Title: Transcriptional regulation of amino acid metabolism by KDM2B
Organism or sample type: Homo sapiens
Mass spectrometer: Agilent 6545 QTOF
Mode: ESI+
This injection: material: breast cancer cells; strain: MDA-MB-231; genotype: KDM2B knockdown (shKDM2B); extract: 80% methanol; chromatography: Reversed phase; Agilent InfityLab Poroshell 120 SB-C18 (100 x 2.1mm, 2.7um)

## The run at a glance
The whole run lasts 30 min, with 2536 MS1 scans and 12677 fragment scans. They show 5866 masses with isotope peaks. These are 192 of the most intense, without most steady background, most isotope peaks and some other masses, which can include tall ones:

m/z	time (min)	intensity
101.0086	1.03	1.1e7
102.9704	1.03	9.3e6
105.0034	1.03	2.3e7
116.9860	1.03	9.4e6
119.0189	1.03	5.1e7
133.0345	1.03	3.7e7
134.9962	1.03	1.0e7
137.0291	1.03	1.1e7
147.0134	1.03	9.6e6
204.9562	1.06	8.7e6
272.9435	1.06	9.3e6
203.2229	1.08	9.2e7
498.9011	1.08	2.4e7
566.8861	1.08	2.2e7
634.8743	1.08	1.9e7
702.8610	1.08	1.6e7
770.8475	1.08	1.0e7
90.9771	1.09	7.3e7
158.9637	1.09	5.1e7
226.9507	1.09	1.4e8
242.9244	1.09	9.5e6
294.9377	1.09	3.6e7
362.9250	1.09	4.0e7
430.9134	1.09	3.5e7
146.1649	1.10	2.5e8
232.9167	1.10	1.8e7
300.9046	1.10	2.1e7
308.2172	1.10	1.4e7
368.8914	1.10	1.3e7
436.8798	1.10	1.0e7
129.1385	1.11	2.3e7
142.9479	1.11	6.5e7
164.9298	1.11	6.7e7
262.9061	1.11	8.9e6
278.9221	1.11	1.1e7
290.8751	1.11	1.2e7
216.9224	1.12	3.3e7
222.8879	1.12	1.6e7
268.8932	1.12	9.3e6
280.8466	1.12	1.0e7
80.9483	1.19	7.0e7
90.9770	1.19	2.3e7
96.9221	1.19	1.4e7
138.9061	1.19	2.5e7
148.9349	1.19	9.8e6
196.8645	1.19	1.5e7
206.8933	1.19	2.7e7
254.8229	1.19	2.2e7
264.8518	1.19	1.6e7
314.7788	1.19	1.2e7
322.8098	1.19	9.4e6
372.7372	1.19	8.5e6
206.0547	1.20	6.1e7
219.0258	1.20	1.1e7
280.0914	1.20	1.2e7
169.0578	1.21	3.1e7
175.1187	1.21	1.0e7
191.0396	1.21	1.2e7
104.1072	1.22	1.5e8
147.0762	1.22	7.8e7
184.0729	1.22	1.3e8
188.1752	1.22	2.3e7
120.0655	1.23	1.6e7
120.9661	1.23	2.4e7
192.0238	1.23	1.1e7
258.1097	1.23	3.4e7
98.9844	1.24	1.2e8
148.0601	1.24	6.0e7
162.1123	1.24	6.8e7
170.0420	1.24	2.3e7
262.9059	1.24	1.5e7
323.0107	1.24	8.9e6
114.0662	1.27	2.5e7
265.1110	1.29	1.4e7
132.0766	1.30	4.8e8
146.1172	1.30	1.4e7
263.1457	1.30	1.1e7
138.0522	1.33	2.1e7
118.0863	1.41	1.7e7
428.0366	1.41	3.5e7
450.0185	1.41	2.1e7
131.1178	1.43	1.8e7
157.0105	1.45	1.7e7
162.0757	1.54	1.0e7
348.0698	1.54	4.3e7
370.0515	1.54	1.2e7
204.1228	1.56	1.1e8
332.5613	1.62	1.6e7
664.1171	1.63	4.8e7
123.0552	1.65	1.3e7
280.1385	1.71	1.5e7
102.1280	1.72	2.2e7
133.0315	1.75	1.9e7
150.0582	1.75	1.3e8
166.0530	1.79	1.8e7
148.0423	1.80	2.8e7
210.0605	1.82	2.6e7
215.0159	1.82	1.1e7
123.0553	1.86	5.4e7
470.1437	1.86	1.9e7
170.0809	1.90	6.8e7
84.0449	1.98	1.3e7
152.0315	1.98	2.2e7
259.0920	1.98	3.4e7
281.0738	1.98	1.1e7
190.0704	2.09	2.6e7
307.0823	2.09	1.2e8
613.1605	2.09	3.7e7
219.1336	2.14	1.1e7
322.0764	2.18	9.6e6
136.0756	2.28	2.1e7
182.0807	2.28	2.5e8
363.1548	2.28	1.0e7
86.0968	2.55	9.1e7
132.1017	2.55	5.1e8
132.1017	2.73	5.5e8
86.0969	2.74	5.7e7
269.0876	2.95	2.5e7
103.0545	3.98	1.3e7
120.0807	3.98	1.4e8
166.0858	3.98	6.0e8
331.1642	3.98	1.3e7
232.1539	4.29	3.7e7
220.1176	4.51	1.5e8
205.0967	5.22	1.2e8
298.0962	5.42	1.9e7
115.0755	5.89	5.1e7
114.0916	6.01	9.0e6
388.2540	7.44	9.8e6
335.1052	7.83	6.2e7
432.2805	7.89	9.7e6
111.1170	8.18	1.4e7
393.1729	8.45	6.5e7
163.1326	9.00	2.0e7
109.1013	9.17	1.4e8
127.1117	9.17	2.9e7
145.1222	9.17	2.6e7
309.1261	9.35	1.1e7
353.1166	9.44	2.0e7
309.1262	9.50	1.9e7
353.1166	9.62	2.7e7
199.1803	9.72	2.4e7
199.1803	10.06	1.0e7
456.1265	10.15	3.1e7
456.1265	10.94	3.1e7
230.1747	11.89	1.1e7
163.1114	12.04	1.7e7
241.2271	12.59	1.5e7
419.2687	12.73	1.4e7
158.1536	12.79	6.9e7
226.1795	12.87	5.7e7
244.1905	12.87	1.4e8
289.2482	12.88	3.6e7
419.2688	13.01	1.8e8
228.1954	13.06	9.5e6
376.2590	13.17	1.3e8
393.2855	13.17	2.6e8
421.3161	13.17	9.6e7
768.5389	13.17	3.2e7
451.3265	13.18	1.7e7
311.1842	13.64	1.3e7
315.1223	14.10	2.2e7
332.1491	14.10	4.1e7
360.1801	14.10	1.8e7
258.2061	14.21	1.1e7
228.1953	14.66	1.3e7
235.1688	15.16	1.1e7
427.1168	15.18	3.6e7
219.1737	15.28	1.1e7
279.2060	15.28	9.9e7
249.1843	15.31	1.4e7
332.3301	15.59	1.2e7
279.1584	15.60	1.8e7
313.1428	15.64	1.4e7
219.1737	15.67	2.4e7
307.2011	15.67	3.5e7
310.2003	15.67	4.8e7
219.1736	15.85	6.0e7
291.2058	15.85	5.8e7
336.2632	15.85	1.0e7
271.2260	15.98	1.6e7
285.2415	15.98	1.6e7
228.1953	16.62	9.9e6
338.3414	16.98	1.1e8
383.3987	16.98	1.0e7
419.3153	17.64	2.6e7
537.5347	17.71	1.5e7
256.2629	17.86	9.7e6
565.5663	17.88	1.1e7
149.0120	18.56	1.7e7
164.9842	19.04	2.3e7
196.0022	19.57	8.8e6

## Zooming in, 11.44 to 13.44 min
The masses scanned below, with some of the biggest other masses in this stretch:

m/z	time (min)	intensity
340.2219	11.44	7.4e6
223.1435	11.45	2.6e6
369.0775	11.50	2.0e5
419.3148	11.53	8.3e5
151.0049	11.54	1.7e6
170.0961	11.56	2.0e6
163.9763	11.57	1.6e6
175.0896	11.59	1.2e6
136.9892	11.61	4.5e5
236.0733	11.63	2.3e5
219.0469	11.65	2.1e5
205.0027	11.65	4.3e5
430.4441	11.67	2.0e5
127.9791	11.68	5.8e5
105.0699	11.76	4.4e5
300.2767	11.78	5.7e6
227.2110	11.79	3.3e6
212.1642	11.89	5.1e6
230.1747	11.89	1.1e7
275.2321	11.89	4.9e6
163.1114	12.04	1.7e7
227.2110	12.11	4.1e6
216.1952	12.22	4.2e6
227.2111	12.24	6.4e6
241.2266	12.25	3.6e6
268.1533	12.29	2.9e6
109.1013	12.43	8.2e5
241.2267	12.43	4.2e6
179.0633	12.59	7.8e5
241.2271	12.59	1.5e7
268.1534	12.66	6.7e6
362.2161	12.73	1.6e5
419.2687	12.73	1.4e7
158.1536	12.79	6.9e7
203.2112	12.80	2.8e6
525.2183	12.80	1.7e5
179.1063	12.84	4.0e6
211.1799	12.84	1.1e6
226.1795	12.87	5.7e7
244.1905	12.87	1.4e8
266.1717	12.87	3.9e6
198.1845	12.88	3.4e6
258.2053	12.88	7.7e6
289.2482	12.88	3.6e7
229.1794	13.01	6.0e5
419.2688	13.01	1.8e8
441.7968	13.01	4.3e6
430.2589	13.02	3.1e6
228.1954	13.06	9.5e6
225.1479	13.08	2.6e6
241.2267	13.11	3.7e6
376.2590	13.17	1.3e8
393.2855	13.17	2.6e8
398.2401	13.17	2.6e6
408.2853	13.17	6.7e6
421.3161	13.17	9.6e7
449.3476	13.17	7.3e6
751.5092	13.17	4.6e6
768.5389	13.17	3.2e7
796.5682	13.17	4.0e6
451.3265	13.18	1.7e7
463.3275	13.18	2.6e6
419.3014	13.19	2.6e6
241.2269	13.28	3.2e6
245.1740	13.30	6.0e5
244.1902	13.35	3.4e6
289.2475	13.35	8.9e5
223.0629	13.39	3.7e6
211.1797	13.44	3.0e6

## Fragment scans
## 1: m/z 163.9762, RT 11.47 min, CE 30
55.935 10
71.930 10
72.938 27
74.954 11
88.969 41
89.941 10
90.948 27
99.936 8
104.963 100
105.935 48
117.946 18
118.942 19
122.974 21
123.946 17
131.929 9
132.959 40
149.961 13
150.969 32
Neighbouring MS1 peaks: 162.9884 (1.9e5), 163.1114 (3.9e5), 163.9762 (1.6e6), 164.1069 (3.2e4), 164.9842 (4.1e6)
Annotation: Likely inorganic or metal-containing ion. Estimated probability 0.80.

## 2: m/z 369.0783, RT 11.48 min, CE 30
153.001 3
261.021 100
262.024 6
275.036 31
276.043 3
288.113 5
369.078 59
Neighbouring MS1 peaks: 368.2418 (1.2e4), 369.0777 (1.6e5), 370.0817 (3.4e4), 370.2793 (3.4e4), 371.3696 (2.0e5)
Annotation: Ion formula probably C20H17O5S+.

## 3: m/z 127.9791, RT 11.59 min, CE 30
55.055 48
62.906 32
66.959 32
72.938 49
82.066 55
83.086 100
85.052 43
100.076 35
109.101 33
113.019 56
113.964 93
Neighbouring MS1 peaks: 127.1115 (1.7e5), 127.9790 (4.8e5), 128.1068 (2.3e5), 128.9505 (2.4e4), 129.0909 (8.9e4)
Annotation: Likely iron adduct ion: FeC3H6NO+. This scan alone may not settle the call. Estimated probability 0.92.

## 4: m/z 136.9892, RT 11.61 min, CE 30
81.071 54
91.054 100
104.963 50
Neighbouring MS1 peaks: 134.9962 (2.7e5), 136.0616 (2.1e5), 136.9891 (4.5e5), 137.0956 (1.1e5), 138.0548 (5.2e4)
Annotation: Likely iron adduct ion: FeC2H9O3+. This scan alone may not settle the call. Estimated probability 0.93.

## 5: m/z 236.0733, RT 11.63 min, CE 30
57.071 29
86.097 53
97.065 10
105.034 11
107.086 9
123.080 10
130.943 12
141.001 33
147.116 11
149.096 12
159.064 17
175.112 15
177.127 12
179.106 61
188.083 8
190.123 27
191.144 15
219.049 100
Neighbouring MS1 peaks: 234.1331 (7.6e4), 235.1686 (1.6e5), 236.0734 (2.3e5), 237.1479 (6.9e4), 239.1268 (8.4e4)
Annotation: The ion is C12H14NO2S+. Another ion of the same compound would help confirm this.

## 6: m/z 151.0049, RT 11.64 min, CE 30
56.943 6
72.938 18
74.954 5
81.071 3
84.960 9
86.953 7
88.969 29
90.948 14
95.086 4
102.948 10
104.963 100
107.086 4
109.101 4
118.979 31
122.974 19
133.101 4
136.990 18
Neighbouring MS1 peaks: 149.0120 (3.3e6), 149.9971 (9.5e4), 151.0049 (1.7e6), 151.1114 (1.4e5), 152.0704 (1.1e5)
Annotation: Likely inorganic or metal-containing ion. Estimated probability 0.80.

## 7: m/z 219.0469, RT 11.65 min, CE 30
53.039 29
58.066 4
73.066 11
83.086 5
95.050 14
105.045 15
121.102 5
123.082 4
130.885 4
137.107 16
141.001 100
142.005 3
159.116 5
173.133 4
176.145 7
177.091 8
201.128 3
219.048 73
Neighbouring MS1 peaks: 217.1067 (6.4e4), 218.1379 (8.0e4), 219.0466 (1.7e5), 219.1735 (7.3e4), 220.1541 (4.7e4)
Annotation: [M+H]+ of C12H10O2S, probably Diphenylsulfone, O=S(=O)(c1ccccc1)c1ccccc1. Estimated probability 0.90.
Candidates for C12H10O2S [M+H]+, with the chance of each: Diphenylsulfone, O=S(=O)(c1ccccc1)c1ccccc1, p=90%; other, p=10%
Peak assignments: 219.048 C12H11O2S+ precursor; 141.001 C6H5O2S+ (*S(=O)(=O)c1ccccc1); 95.050 C6H7O+; 53.039 C4H5+

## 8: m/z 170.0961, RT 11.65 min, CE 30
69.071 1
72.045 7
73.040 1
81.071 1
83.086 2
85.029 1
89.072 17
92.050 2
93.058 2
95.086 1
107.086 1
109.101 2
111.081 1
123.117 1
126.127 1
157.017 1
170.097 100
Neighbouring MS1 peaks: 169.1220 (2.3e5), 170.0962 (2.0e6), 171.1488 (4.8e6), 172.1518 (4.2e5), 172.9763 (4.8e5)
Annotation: The ion is C12H12N+.

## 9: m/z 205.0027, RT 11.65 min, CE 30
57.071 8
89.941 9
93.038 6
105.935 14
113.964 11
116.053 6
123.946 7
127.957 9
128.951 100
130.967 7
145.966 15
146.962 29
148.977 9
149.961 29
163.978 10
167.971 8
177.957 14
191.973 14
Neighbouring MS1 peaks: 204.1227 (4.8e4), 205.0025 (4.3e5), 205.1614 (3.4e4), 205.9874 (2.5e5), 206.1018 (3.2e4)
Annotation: Likely inorganic or metal-containing ion. Estimated probability 0.80.

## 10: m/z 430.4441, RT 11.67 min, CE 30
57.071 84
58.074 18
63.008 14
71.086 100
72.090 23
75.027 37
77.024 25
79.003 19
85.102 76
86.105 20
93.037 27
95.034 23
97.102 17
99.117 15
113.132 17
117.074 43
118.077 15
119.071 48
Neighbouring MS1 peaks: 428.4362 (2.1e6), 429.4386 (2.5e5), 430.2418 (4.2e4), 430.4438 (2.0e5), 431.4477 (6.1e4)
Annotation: Fragments with one fitting formula: 119.071 C5H11O3+, 99.117 C7H15+, 97.102 C7H13+, 85.102 C6H13+, 77.024 C2H5O3+, 71.086 C5H11+.

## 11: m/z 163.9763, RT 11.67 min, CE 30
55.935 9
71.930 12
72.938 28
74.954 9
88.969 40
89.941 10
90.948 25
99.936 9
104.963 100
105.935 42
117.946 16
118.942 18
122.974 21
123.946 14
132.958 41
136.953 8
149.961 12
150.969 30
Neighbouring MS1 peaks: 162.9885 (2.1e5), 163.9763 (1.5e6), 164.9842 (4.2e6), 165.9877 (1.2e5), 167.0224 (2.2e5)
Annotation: Likely inorganic or metal-containing ion. Estimated probability 0.80.

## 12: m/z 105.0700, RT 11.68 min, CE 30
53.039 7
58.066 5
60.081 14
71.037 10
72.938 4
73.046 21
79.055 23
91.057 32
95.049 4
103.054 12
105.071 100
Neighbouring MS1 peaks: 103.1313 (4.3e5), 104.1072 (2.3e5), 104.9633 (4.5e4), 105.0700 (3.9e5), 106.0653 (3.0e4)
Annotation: Ion formula probably C8H9+.

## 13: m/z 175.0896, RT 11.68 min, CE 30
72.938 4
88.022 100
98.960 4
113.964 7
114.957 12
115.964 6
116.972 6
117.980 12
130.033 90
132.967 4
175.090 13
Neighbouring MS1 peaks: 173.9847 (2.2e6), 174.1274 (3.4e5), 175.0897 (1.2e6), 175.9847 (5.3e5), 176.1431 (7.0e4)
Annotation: C7H15N2OS+; most likely C7H14N2OS as [M+H]+. No structure assigned. Estimated probability 0.88.
Candidates for C7H14N2OS [M+H]+, with the chance of each: N,N-dimethylmorpholine-4-carbothioamide, CN(C)C(=S)N1CCOCC1, p=36%; other, p=64%
Peak assignments: 175.090 C7H15N2OS+ precursor; 130.033 C5H8NOS+; 88.022 C3H6NS+

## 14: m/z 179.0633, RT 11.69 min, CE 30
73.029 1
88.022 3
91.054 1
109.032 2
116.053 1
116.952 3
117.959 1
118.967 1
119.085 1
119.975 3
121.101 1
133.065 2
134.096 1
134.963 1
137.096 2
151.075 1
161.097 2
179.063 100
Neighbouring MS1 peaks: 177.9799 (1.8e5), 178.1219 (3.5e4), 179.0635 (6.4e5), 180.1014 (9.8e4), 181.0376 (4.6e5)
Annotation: Fragments with one fitting formula: 91.054 C7H7+.

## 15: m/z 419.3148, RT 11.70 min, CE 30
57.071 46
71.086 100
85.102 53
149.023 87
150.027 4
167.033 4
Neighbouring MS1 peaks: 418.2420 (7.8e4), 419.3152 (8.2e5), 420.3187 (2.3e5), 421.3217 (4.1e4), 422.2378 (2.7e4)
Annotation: Fragments with one fitting formula: 85.102 C6H13+, 71.086 C5H11+.

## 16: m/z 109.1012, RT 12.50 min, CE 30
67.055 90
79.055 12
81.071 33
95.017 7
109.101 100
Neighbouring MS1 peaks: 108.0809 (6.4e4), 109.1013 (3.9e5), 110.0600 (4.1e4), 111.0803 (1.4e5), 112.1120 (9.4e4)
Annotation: The ion is C8H13+. This scan alone may not settle the call. Estimated probability 0.98.
Peak assignments: 109.101 C8H13+ precursor; 81.071 C6H9+; 79.055 C6H7+; 67.055 C5H7+

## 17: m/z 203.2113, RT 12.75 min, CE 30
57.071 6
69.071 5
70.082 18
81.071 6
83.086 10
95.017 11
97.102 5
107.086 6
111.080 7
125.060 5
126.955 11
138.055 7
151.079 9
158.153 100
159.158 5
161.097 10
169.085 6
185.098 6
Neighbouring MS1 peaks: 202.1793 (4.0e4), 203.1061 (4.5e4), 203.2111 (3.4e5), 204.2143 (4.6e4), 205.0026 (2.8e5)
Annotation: The ion is C11H27N2O+.

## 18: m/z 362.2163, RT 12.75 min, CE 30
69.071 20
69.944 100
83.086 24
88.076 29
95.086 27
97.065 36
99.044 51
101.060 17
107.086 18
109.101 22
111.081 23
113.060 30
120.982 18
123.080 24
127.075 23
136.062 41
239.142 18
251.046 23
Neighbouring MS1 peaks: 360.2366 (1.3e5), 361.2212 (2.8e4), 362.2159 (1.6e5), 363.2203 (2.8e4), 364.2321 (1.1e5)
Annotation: The ion is C17H32NO7+. This scan alone may not settle the call. Estimated probability 0.94.
Peak assignments: 123.080 C8H11O+; 113.060 C6H9O2+; 111.081 C7H11O+; 109.101 C8H13+; 107.086 C8H11+; 101.060 C5H9O2+; 99.044 C5H7O2+; 97.065 C6H9O+; 95.086 C7H11+; 83.086 C6H11+

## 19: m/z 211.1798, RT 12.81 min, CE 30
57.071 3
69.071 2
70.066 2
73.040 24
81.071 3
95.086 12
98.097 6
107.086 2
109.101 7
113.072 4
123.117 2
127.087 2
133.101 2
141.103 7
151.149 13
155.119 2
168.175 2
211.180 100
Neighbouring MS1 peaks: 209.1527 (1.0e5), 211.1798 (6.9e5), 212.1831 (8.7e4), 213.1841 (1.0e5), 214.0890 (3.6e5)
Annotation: C12H23N2O+; most likely C12H22N2O as [M+H]+. No structure assigned. Estimated probability 0.91.
Peak assignments: 211.180 C12H23N2O+ precursor; 168.175 C11H22N+; 155.119 C8H15N2O+; 151.149 C11H19+; 141.103 C7H13N2O+; 133.101 C10H13+; 127.087 C6H11N2O+; 123.117 C9H15+; 113.072 C5H9N2O+; 109.101 C8H13+; 107.086 C8H11+; 98.097 C6H12N+; 95.086 C7H11+; 81.071 C6H9+; 73.040 C2H5N2O+; 70.066 C4H8N+; 69.071 C5H9+; 57.071 C4H9+

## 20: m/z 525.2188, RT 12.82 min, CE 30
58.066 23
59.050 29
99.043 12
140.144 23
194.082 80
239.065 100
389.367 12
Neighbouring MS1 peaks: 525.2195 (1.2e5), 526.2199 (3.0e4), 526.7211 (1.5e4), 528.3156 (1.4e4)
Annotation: Fragments with one fitting formula: 140.144 C9H18N+, 59.050 C3H7O+.

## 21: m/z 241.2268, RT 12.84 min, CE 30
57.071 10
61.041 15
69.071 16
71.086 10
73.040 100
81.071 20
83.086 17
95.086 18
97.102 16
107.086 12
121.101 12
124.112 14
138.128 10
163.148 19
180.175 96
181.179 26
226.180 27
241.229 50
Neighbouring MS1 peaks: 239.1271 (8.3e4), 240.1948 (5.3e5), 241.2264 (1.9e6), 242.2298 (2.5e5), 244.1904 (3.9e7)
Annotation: C14H29N2O+; most likely C14H28N2O as [M+H]+. No structure assigned. Estimated probability 0.75.
Peak assignments: 241.229 C14H29N2O+ precursor; 180.175 C12H22N+; 163.148 C12H19+; 138.128 C9H16N+; 124.112 C8H14N+; 121.101 C9H13+; 107.086 C8H11+; 97.102 C7H13+; 95.086 C7H11+; 83.086 C6H11+; 81.071 C6H9+; 73.040 C2H5N2O+; 71.086 C5H11+; 69.071 C5H9+; 57.071 C4H9+

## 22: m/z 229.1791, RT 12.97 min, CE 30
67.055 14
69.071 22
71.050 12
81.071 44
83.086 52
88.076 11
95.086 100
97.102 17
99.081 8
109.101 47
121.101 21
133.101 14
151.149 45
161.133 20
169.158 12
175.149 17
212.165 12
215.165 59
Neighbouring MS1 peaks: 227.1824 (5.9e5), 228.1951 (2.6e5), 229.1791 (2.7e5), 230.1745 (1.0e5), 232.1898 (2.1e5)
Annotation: C13H25O3+; most likely C13H24O3 as [M+H]+. No structure assigned. Estimated probability 0.96.
Peak assignments: 215.165 C12H23O3+; 175.149 C13H19+; 161.133 C12H17+; 151.149 C11H19+; 121.101 C9H13+; 109.101 C8H13+; 99.081 C6H11O+; 97.102 C7H13+; 95.086 C7H11+; 83.086 C6H11+; 81.071 C6H9+; 71.050 C4H7O+; 69.071 C5H9+; 67.055 C5H7+

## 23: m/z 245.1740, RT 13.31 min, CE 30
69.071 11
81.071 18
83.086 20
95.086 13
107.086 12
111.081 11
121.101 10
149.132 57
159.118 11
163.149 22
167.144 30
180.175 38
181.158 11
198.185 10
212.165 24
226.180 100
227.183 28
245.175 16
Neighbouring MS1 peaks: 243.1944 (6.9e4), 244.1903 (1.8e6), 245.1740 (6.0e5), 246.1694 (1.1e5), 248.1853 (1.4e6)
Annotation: Ion formula probably C13H25O4+. Another ion of the same compound would help confirm this.

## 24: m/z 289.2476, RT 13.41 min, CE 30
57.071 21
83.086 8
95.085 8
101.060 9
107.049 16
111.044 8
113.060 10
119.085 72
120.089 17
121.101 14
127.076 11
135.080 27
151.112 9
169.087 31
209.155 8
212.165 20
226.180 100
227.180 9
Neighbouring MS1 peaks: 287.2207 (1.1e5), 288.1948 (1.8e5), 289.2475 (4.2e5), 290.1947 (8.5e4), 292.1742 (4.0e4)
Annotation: Fragments with one fitting formula: 101.060 C5H9O2+, 83.086 C6H11+.

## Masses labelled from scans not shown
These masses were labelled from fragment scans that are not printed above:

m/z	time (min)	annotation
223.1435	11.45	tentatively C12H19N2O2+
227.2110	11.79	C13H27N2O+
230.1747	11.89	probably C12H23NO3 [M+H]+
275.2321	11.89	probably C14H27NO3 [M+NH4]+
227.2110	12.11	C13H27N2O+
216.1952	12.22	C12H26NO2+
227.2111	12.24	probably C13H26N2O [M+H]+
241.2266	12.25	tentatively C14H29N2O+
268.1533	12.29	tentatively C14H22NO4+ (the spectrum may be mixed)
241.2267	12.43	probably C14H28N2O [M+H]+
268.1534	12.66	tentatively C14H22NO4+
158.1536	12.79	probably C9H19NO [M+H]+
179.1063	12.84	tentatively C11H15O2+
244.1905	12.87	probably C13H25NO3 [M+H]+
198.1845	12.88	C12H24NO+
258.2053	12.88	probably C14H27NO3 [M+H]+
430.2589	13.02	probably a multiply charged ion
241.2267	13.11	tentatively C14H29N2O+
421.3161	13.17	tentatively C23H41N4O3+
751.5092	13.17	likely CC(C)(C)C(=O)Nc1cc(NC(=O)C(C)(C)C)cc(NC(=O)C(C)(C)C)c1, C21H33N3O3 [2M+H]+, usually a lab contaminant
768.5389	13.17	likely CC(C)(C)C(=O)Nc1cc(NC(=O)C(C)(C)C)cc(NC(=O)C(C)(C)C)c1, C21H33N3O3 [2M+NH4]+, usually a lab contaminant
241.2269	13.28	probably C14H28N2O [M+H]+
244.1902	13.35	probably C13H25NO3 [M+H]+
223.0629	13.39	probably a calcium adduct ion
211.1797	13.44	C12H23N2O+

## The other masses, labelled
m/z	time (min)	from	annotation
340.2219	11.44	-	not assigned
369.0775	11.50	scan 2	tentatively C20H17O5S+
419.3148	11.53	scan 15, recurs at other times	not assigned (perhaps background, or a peak's tail)
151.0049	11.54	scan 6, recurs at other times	probably an inorganic or metal-containing ion (perhaps background, or a peak's tail)
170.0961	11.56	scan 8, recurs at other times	probably C12H12N+ (perhaps background, or a peak's tail)
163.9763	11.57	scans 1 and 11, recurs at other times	probably an inorganic or metal-containing ion (perhaps background, or a peak's tail)
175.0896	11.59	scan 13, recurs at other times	probably C7H14N2OS [M+H]+ (perhaps background, or a peak's tail)
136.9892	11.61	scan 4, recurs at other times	probably an iron adduct ion (perhaps background, or a peak's tail)
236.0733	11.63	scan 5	probably C12H14NO2S+
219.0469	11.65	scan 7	likely Diphenylsulfone, C12H10O2S [M+H]+, usually a lab contaminant
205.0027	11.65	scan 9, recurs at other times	probably an inorganic or metal-containing ion (perhaps background, or a peak's tail)
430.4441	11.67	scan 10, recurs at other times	not assigned (perhaps background, or a peak's tail)
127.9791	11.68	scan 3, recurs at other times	probably an iron adduct ion (perhaps background, or a peak's tail)
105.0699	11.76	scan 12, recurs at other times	tentatively C8H9+ (perhaps background, or a peak's tail)
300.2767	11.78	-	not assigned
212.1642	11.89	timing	probably [M+H-H2O]+ of the molecule that gives 230.1747 (C12H23NO3)
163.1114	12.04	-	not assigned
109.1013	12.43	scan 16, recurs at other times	probably C8H13+ (perhaps background, or a peak's tail)
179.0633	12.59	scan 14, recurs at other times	not assigned (perhaps background, or a peak's tail)
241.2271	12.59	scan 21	probably C14H28N2O [M+H]+
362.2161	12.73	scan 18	probably C17H32NO7+
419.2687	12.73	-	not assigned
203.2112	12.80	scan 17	probably C11H27N2O+
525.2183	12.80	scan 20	not assigned
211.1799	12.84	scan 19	probably C12H22N2O [M+H]+
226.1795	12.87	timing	probably [M+H-H2O]+ of the molecule that gives 244.1905 (C13H25NO3)
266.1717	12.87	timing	probably [M+Na]+ of the molecule that gives 244.1905 (C13H25NO3)
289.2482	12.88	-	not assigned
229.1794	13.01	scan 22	probably C13H24O3 [M+H]+
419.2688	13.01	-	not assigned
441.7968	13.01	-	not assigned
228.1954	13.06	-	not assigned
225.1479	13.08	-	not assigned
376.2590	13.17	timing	probably [M+H]+ of the molecule that gives 768.5389 (C21H33N3O3), usually a lab contaminant
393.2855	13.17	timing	probably [M+NH4]+ of the molecule that gives 768.5389 (C21H33N3O3), usually a lab contaminant
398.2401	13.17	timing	probably [M+Na]+ of the molecule that gives 751.5092 (C21H33N3O3), usually a lab contaminant
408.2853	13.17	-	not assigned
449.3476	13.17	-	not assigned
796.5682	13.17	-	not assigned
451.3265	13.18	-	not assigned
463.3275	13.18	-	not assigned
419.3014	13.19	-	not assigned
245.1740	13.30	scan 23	tentatively C13H25O4+
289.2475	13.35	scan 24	not assigned

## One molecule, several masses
- At 11.89 min, 2 masses probably come from one molecule, C12H23NO3: 230.1747 [M+H]+ and 212.1642 [M+H-H2O]+.
- At 12.87 min, 3 masses probably come from one molecule, C13H25NO3: 244.1905 [M+H]+, 266.1717 [M+Na]+ and 226.1795 [M+H-H2O]+.
- At 13.17 min, 3 masses probably come from one molecule, likely CC(C)(C)C(=O)Nc1cc(NC(=O)C(C)(C)C)cc(NC(=O)C(C)(C)C)c1 (C21H33N3O3), usually a lab contaminant: 768.5389 [2M+NH4]+, 376.2590 [M+H]+ and 393.2855 [M+NH4]+.
- At 13.17 min, 2 masses probably come from one molecule, likely CC(C)(C)C(=O)Nc1cc(NC(=O)C(C)(C)C)cc(NC(=O)C(C)(C)C)c1 (C21H33N3O3), usually a lab contaminant: 751.5092 [2M+H]+ and 398.2401 [M+Na]+.